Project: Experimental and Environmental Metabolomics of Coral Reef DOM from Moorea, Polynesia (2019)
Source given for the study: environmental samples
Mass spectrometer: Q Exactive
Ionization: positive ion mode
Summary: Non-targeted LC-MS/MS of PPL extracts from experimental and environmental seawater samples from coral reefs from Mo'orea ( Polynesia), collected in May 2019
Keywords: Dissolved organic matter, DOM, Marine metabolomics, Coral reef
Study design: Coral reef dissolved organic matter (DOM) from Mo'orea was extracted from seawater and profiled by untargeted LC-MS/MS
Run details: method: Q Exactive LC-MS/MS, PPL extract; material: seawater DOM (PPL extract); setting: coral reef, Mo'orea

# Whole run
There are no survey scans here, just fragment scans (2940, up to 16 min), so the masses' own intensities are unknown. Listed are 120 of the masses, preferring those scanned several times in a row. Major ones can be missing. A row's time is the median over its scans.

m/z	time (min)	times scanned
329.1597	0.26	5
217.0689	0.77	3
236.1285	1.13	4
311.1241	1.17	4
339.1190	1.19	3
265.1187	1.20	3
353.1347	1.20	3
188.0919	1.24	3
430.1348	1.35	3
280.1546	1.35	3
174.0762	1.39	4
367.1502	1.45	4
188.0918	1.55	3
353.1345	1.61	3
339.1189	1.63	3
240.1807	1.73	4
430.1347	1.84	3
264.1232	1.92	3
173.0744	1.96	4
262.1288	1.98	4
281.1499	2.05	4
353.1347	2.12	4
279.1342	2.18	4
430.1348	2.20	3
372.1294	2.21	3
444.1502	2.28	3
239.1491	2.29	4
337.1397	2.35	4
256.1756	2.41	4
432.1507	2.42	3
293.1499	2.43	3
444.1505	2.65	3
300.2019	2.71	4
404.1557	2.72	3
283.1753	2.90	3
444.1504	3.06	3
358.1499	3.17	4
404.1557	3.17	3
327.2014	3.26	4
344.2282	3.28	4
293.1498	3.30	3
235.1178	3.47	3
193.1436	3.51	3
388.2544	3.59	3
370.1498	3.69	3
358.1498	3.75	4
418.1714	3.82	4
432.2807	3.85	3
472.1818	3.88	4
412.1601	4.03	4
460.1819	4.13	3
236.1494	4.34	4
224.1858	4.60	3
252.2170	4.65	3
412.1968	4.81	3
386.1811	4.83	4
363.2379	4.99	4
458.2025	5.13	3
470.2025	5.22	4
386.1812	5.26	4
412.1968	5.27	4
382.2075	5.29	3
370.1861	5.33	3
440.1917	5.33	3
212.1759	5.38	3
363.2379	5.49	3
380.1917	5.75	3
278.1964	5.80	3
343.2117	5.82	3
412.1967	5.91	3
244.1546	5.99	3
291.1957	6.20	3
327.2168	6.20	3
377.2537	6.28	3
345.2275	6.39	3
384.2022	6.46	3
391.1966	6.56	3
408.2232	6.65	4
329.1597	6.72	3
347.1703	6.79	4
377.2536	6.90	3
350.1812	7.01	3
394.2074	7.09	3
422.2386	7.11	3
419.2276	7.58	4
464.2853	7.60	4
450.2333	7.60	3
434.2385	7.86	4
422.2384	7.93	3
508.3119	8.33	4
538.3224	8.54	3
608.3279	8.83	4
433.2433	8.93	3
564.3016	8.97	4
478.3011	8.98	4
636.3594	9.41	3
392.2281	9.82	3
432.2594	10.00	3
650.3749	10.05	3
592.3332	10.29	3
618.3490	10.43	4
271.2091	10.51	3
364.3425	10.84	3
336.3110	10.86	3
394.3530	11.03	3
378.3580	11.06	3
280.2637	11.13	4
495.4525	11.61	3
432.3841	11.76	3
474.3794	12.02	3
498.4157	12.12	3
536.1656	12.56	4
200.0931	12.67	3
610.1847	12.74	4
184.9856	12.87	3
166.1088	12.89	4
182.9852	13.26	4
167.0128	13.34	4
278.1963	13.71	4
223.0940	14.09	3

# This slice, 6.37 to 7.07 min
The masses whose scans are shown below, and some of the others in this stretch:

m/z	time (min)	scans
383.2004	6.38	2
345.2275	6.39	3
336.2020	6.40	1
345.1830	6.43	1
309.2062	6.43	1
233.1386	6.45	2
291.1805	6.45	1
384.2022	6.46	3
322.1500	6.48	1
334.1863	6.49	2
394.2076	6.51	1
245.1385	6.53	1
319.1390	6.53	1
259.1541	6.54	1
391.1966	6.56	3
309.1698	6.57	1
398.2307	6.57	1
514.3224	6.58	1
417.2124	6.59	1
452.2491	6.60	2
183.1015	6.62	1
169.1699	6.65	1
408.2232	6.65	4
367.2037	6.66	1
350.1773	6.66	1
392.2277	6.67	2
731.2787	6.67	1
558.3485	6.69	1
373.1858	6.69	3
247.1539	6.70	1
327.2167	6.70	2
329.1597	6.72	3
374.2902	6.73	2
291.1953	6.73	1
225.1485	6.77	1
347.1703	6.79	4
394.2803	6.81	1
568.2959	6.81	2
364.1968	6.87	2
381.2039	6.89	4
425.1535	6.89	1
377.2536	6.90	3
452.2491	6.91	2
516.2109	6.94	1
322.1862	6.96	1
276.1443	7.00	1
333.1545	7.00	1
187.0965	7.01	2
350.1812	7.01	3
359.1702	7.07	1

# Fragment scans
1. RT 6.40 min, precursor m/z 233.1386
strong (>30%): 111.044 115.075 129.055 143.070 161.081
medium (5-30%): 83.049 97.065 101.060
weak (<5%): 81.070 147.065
Ion C11H21O5+, likely [M+H]+ of C11H20O5; structure open.
Annotated peaks:
161.081 C7H13O4+ loss of C4H8O
143.070 C7H11O3+ loss of C4H10O2
115.075 C6H11O2+ loss of C5H10O3
111.044 C6H7O2+
101.060 C5H9O2+ loss of C6H12O3
97.065 C6H9O+ loss of C5H12O4
83.049 C5H7O+ loss of C6H14O4
Possible structures for C11H20O5 [M+H]+ (probability):
15% 6-O-(4-hydroxybutyl) 1-O-methyl hexanedioate, COC(=O)CCCCC(=O)OCCCCO
15% 7-(4-hydroxybutoxy)-7-oxoheptanoic acid, O=C(O)CCCCCC(=O)OCCCCO
3% neopentyl glycol adipate, CC(C)(CO)COC(=O)CCCCC(=O)O
67% not listed

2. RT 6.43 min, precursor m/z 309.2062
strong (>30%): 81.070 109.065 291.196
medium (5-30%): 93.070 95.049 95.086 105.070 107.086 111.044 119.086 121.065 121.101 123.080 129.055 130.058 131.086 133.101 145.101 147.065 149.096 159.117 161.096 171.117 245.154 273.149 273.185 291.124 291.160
Ion C18H29O4+, likely [M+H]+ of C18H28O4; structure open.
Annotated peaks:
291.196 C18H27O3+ loss of H2O
273.185 C18H25O2+ loss of 2 H2O
245.154 C16H21O2+
161.096 C11H13O+ loss of C7H16O3
159.117 C12H15+ loss of C6H14O4
149.096 C10H13O+ loss of C8H16O3
145.101 C11H13+ loss of C7H16O4
133.101 C10H13+ loss of C8H16O4
131.086 C10H11+ loss of C8H18O4
123.080 C8H11O+ loss of C10H18O3
121.101 C9H13+ loss of C9H16O4
121.065 C8H9O+ loss of C10H20O3
119.086 C9H11+ loss of C9H18O4
111.044 C6H7O2+ loss of C12H22O2
109.065 C7H9O+
107.086 C8H11+
105.070 C8H9+
95.086 C7H11+
95.049 C6H7O+
93.070 C7H9+
81.070 C6H9+
Possible structures for C18H28O4 [M+H]+ (probability):
8% 9-B1-PhytoP, CCC1=C(C=CC(O)CCCCCCCC(=O)O)C(=O)CC1
3% 9-L1-PhytoP (LMFA02030005), CCC1=C(C=CC(O)CCCCCCCC(=O)O)CCC1=O
89% not listed

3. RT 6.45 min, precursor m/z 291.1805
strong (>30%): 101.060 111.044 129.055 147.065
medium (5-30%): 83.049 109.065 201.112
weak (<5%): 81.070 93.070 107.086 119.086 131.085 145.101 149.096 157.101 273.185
Ion C14H27O6+, likely [M+H]+ of C14H26O6; structure open. Likely class: Fatty Acyls.
Annotated peaks:
201.112 C10H17O4+ loss of C4H10O2
111.044 C6H7O2+
109.065 C7H9O+
101.060 C5H9O2+ loss of C9H18O4
83.049 C5H7O+

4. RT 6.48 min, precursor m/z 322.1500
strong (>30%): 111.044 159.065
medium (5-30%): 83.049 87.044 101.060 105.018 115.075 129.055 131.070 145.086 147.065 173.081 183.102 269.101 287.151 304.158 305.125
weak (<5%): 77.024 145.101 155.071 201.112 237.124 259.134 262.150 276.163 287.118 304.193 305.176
Tentative composition C13H24NO8+.
Annotated peaks:
183.102 C10H15O3+ loss of C3H9NO5
173.081 C8H13O4+ loss of C5H11NO4
159.065 C7H11O4+ loss of C6H13NO4
145.086 C7H13O3+ loss of C6H11NO5
131.070 C6H11O3+ loss of C7H13NO5
115.075 C6H11O2+
111.044 C6H7O2+
105.018 C3H5O4+
101.060 C5H9O2+
87.044 C4H7O2+
83.049 C5H7O+
77.024 C2H5O3+

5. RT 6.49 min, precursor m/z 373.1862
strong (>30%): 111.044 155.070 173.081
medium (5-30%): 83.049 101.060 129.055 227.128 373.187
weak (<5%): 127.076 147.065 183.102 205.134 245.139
The ion is C18H29O8+.
Annotated peaks:
373.187 C18H29O8+ (precursor)
245.139 C12H21O5+ loss of C6H8O3
227.128 C12H19O4+ loss of C6H10O4
173.081 C8H13O4+
155.070 C8H11O3+
111.044 C6H7O2+
101.060 C5H9O2+
83.049 C5H7O+

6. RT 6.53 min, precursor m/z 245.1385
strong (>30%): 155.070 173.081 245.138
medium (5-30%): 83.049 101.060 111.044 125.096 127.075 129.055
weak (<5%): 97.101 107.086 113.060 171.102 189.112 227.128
The ion is C12H21O5+.
Annotated peaks:
245.138 C12H21O5+ (precursor)
189.112 C9H17O4+ loss of C3H4O
173.081 C8H13O4+ loss of C4H8O
155.070 C8H11O3+ loss of C4H10O2
127.075 C7H11O2+ loss of C5H10O3
125.096 C8H13O+ loss of C4H8O4
111.044 C6H7O2+ loss of C6H14O3
101.060 C5H9O2+ loss of C7H12O3
97.101 C7H13+ loss of C5H8O5
83.049 C5H7O+ loss of C7H14O4

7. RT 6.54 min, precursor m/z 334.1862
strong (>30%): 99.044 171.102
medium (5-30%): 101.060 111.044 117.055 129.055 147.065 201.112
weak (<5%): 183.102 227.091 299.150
The ion is C15H28NO7+.
Annotated peaks:
299.150 C15H23O6+ loss of H2O + NH3
201.112 C10H17O4+ loss of C5H11NO3
171.102 C9H15O3+ loss of C6H13NO4
117.055 C5H9O3+
111.044 C6H7O2+
101.060 C5H9O2+
99.044 C5H7O2+

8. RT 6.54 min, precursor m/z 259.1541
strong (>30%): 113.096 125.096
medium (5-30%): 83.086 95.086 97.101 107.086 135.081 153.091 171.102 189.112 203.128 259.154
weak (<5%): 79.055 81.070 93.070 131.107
The ion is C13H23O5+.
Annotated peaks:
259.154 C13H23O5+ (precursor)
203.128 C10H19O4+ loss of C3H4O
189.112 C9H17O4+ loss of C4H6O
171.102 C9H15O3+ loss of C4H8O2
153.091 C9H13O2+ loss of C4H10O3
135.081 C9H11O+
125.096 C8H13O+ loss of C5H10O4
113.096 C7H13O+ loss of C6H10O4
107.086 C8H11+ loss of C5H12O5
97.101 C7H13+ loss of C6H10O5
95.086 C7H11+ loss of C6H12O5
83.086 C6H11+ loss of C7H12O5

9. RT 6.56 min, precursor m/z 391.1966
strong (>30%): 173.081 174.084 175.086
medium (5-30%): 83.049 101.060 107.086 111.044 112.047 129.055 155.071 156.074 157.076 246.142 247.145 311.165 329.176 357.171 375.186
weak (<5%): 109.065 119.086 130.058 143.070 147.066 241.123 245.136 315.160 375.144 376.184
Ion C18H31O9+, likely [M+H]+ of C18H30O9; structure open. Much of the strong signal is not assigned to this ion.

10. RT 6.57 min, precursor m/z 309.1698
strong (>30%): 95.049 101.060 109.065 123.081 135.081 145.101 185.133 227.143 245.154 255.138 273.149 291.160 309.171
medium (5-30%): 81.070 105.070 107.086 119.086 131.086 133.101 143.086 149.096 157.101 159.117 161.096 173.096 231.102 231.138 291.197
Ion C17H25O5+, likely [M+H]+ of C17H24O5; structure open.
Annotated peaks:
309.171 C17H25O5+ (precursor)
273.149 C17H21O3+ loss of 2 H2O
255.138 C17H19O2+ loss of 3 H2O
245.154 C16H21O2+ loss of CH2O2 + H2O
231.138 C15H19O2+ loss of C2H6O3
231.102 C14H15O3+
227.143 C16H19O+
185.133 C14H17+ loss of C3H8O5
173.096 C12H13O+ loss of C5H12O4
161.096 C11H13O+ loss of C6H12O4
159.117 C12H15+ loss of C5H10O5
157.101 C12H13+ loss of C5H12O5
149.096 C10H13O+ loss of C7H12O4
145.101 C11H13+ loss of C6H12O5
143.086 C11H11+ loss of C6H14O5
135.081 C9H11O+ loss of C8H14O4
133.101 C10H13+ loss of C7H12O5
131.086 C10H11+ loss of C7H14O5
123.081 C8H11O+ loss of C9H14O4
119.086 C9H11+ loss of C8H14O5
109.065 C7H9O+
107.086 C8H11+
105.070 C8H9+
101.060 C5H9O2+
95.049 C6H7O+
81.070 C6H9+

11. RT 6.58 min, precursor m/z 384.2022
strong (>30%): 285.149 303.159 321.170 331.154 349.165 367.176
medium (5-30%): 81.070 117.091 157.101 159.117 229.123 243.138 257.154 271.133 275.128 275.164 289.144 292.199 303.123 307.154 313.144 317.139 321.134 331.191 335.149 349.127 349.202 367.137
Ion C19H30NO7+, likely [M+NH4]+ of C19H26O7; structure open.
Annotated peaks:
367.176 C19H27O7+ loss of NH3
349.165 C19H25O6+ loss of H2O + NH3
335.149 C18H23O6+
331.154 C19H23O5+ loss of 2 H2O + NH3
321.170 C18H25O5+ loss of CH5NO2
321.134 C17H21O6+
317.139 C18H21O5+
313.144 C19H21O4+
307.154 C17H23O5+ loss of C2H7NO2
303.159 C18H23O4+
303.123 C17H19O5+
289.144 C17H21O4+
285.149 C18H21O3+
275.164 C17H23O3+ loss of C2H7NO4
275.128 C16H19O4+
271.133 C17H19O3+
257.154 C17H21O2+
243.138 C16H19O2+
159.117 C12H15+
157.101 C12H13+
117.091 C6H13O2+
81.070 C6H9+

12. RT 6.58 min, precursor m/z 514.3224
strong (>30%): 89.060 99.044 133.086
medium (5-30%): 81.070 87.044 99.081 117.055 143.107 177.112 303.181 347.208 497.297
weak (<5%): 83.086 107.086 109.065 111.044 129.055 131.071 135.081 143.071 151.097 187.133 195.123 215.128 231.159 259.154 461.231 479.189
Ion C23H48NO11+, likely [M+NH4]+ of C23H44O11; structure open.
Annotated peaks:
497.297 C23H45O11+ loss of NH3
231.159 C12H23O4+
215.128 C11H19O4+
195.123 C8H19O5+
177.112 C8H17O4+
143.107 C8H15O2+
133.086 C6H13O3+
117.055 C5H9O3+
99.081 C6H11O+
99.044 C5H7O2+
89.060 C4H9O2+
87.044 C4H7O2+
81.070 C6H9+

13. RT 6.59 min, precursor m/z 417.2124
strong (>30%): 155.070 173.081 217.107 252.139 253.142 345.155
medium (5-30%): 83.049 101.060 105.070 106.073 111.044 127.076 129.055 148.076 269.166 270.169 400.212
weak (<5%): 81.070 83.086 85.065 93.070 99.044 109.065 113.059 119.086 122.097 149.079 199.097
The ion is C20H33O9+.
Annotated peaks:
345.155 C16H25O8+ loss of C4H8O
217.107 C10H17O5+
173.081 C8H13O4+
155.070 C8H11O3+
127.076 C7H11O2+
111.044 C6H7O2+
105.070 C8H9+
101.060 C5H9O2+
83.049 C5H7O+
Possible structures for C20H32O9 [M+H]+ (probability):
12% O=C1CCCCC(=O)OCCOCCOC(=O)CCCCC(=O)OCCCCO1 (in silico)
3% CC1CCOC(=O)CCCCC(=O)OCCOCCOC(=O)CCCCC(=O)O1 (in silico)
85% not listed

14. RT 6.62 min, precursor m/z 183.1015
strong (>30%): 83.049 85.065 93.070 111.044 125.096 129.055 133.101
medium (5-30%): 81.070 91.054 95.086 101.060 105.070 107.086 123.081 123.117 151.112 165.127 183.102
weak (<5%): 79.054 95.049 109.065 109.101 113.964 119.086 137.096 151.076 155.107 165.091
The ion is C10H15O3+.
Annotated peaks:
183.102 C10H15O3+ (precursor)
155.107 C9H15O2+ loss of CO
137.096 C9H13O+ loss of CH2O2
125.096 C8H13O+ loss of C2H2O2
123.081 C8H11O+ loss of C2H4O2
111.044 C6H7O2+ loss of C4H8O
109.101 C8H13+ loss of C2H2O3
107.086 C8H11+ loss of C2H4O3
105.070 C8H9+ loss of C2H6O3
101.060 C5H9O2+ loss of C5H6O
95.086 C7H11+ loss of C3H4O3
93.070 C7H9+ loss of C3H6O3
91.054 C7H7+ loss of C3H8O3
85.065 C5H9O+ loss of C5H6O2
83.049 C5H7O+ loss of C5H8O2
81.070 C6H9+ loss of C4H6O3

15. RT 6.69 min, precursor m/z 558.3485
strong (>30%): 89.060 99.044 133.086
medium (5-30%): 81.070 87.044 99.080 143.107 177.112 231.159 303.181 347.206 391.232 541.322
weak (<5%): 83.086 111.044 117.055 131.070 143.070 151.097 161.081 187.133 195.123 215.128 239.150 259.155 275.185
Ion C25H52NO12+, likely [M+NH4]+ of C25H48O12; structure open.
Annotated peaks:
541.322 C25H49O12+ loss of NH3
303.181 C15H27O6+
231.159 C12H23O4+
195.123 C8H19O5+
187.133 C10H19O3+
177.112 C8H17O4+
143.107 C8H15O2+
133.086 C6H13O3+
131.070 C6H11O3+
117.055 C5H9O3+
99.080 C6H11O+
99.044 C5H7O2+
89.060 C4H9O2+
87.044 C4H7O2+
81.070 C6H9+

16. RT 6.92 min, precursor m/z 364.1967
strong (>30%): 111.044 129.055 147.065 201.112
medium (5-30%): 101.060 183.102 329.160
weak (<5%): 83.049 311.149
[M+NH4]+ of C16H26O8; a weak lead is 6-[4-(5-carboxypentanoyloxy)butoxy]-6-oxohexanoic acid, O=C(O)CCCCC(=O)OCCCCOC(=O)CCCCC(=O)O or something close to it. Likely class: Carboxylic acids and derivatives.
Annotated peaks:
329.160 C16H25O7+ loss of H2O + NH3
201.112 C10H17O4+ loss of C6H13NO4
183.102 C10H15O3+ loss of C6H15NO5
111.044 C6H7O2+
101.060 C5H9O2+
Possible structures for C16H26O8 [M+NH4]+ (probability):
41% 6-[4-(5-carboxypentanoyloxy)butoxy]-6-oxohexanoic acid, O=C(O)CCCCC(=O)OCCCCOC(=O)CCCCC(=O)O
15% 6-[3-(5-carboxypentanoyloxy)butoxy]-6-oxohexanoic acid, CC(CCOC(=O)CCCCC(=O)O)OC(=O)CCCCC(=O)O
44% not listed

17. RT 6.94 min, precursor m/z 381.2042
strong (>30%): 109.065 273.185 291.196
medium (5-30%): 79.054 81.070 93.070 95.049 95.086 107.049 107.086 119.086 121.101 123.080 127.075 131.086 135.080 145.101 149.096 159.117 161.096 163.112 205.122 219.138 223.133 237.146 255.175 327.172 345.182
Tentative composition C22H30NaO4+. Another ion of the same compound would help confirm this.
Annotated peaks:
291.196 C18H27O3+ loss of C4H3NaO
273.185 C18H25O2+ loss of C4H5NaO2
255.175 C18H23O+ loss of C4H7NaO3
237.146 C12H22NaO3+ loss of C10H8O
223.133 C13H19O3+ loss of C9H11NaO
219.138 C14H19O2+ loss of C8H11NaO2
205.122 C13H17O2+ loss of C9H13NaO2
163.112 C11H15O+
161.096 C11H13O+
159.117 C12H15+
149.096 C10H13O+
145.101 C11H13+
135.080 C9H11O+
131.086 C10H11+
127.075 C7H11O2+
123.080 C8H11O+
121.101 C9H13+
119.086 C9H11+
109.065 C7H9O+
107.086 C8H11+
107.049 C7H7O+
95.086 C7H11+
95.049 C6H7O+
93.070 C7H9+
81.070 C6H9+
79.054 C6H7+

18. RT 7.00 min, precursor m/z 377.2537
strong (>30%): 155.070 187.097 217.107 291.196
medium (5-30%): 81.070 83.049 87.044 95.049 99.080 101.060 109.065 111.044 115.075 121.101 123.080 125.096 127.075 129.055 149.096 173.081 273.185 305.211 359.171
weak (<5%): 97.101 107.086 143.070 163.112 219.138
Tentative composition C19H37O7+.
Annotated peaks:
305.211 C19H29O3+
291.196 C18H27O3+
273.185 C18H25O2+
217.107 C10H17O5+ loss of C9H20O2
187.097 C9H15O4+ loss of C10H22O3
173.081 C8H13O4+
163.112 C11H15O+
155.070 C8H11O3+
149.096 C10H13O+
143.070 C7H11O3+
127.075 C7H11O2+
125.096 C8H13O+
123.080 C8H11O+
121.101 C9H13+
115.075 C6H11O2+
111.044 C6H7O2+
109.065 C7H9O+
107.086 C8H11+
101.060 C5H9O2+
99.080 C6H11O+
95.049 C6H7O+
87.044 C4H7O2+
83.049 C5H7O+
81.070 C6H9+

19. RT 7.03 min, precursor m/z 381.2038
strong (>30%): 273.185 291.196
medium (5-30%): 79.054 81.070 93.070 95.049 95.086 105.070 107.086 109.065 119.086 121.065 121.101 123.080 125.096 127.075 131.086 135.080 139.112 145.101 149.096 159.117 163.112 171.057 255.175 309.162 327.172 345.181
Tentative composition C22H30NaO4+. Another ion of the same compound would help confirm this.
Annotated peaks:
291.196 C18H27O3+ loss of C4H3NaO
273.185 C18H25O2+ loss of C4H5NaO2
255.175 C18H23O+ loss of C4H7NaO3
163.112 C11H15O+
159.117 C12H15+
149.096 C10H13O+
145.101 C11H13+
139.112 C9H15O+
135.080 C9H11O+
131.086 C10H11+
127.075 C7H11O2+
125.096 C8H13O+
123.080 C8H11O+
121.101 C9H13+
121.065 C8H9O+
119.086 C9H11+
109.065 C7H9O+
107.086 C8H11+
105.070 C8H9+
95.086 C7H11+
95.049 C6H7O+
93.070 C7H9+
81.070 C6H9+
79.054 C6H7+

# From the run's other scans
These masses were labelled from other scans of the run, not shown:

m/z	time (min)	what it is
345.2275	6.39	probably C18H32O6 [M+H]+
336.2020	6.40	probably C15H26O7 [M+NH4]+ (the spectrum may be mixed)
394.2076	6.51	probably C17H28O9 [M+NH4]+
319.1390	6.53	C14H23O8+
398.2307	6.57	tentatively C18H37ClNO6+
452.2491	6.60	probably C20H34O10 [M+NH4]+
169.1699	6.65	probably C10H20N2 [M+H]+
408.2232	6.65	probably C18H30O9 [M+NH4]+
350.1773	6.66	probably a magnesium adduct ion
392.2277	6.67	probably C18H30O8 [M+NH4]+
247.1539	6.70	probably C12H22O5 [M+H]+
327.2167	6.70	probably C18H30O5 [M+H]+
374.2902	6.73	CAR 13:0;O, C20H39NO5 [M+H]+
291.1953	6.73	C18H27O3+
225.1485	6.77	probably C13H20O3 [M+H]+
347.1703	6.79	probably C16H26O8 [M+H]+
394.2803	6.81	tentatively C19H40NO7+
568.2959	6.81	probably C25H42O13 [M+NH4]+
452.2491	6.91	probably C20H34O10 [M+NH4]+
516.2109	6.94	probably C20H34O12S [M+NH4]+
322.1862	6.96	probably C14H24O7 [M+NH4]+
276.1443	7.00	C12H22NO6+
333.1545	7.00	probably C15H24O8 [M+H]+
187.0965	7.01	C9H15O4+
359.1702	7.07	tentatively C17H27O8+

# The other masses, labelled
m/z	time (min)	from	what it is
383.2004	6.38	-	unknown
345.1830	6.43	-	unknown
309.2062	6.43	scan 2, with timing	probably [M+H-2H2O]+ of the molecule that gives 345.2275 (C18H32O6)
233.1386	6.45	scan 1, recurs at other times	probably C11H20O5 [M+H]+ (perhaps background, or a peak's tail)
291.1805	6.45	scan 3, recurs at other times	probably C14H26O6 [M+H]+ (perhaps background, or a peak's tail)
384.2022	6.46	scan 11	probably C19H26O7 [M+NH4]+
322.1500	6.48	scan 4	tentatively C13H24NO8+
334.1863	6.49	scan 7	C15H28NO7+
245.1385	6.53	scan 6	C12H21O5+
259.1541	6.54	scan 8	C13H23O5+
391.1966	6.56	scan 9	probably C18H30O9 [M+H]+ (the spectrum may be mixed)
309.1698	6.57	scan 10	probably C17H24O5 [M+H]+
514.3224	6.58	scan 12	probably C23H44O11 [M+NH4]+, in a PEG-type series, so probably a contaminant
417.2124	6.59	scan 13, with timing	probably [M+H-H2O]+ of the molecule that gives 452.2491 (C20H34O10)
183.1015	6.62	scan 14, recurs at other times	C10H15O3+ (perhaps background, or a peak's tail)
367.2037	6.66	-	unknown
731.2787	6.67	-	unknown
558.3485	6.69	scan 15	probably C25H48O12 [M+NH4]+, in a PEG-type series, so probably a contaminant
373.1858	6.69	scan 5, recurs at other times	C18H29O8+ (perhaps background, or a peak's tail)
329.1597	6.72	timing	probably [M+H-H2O]+ of the molecule that gives 347.1703 (C16H26O8)
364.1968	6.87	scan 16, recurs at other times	tentatively 6-[4-(5-carboxypentanoyloxy)butoxy]-6-oxohexanoic acid or an isomer, C16H26O8 [M+NH4]+, usually a lab contaminant (perhaps background, or a peak's tail)
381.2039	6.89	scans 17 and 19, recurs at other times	tentatively C22H30NaO4+ (perhaps background, or a peak's tail)
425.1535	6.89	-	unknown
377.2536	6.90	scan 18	tentatively C19H37O7+
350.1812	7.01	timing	probably [M+NH4]+ of the molecule that gives 333.1545 (C15H24O8)

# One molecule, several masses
- At 6.39 min, 2 masses probably come from one molecule, C18H32O6: 345.2275 [M+H]+ and 309.2062 [M+H-2H2O]+.
- At 6.60 min, 2 masses probably come from one molecule, C20H34O10: 452.2491 [M+NH4]+ and 417.2124 [M+H-H2O]+.
- At 6.79 min, 2 masses probably come from one molecule, C16H26O8: 347.1703 [M+H]+ and 329.1597 [M+H-H2O]+.
- At 7.00 min, 2 masses probably come from one molecule, C15H24O8: 333.1545 [M+H]+ and 350.1812 [M+NH4]+.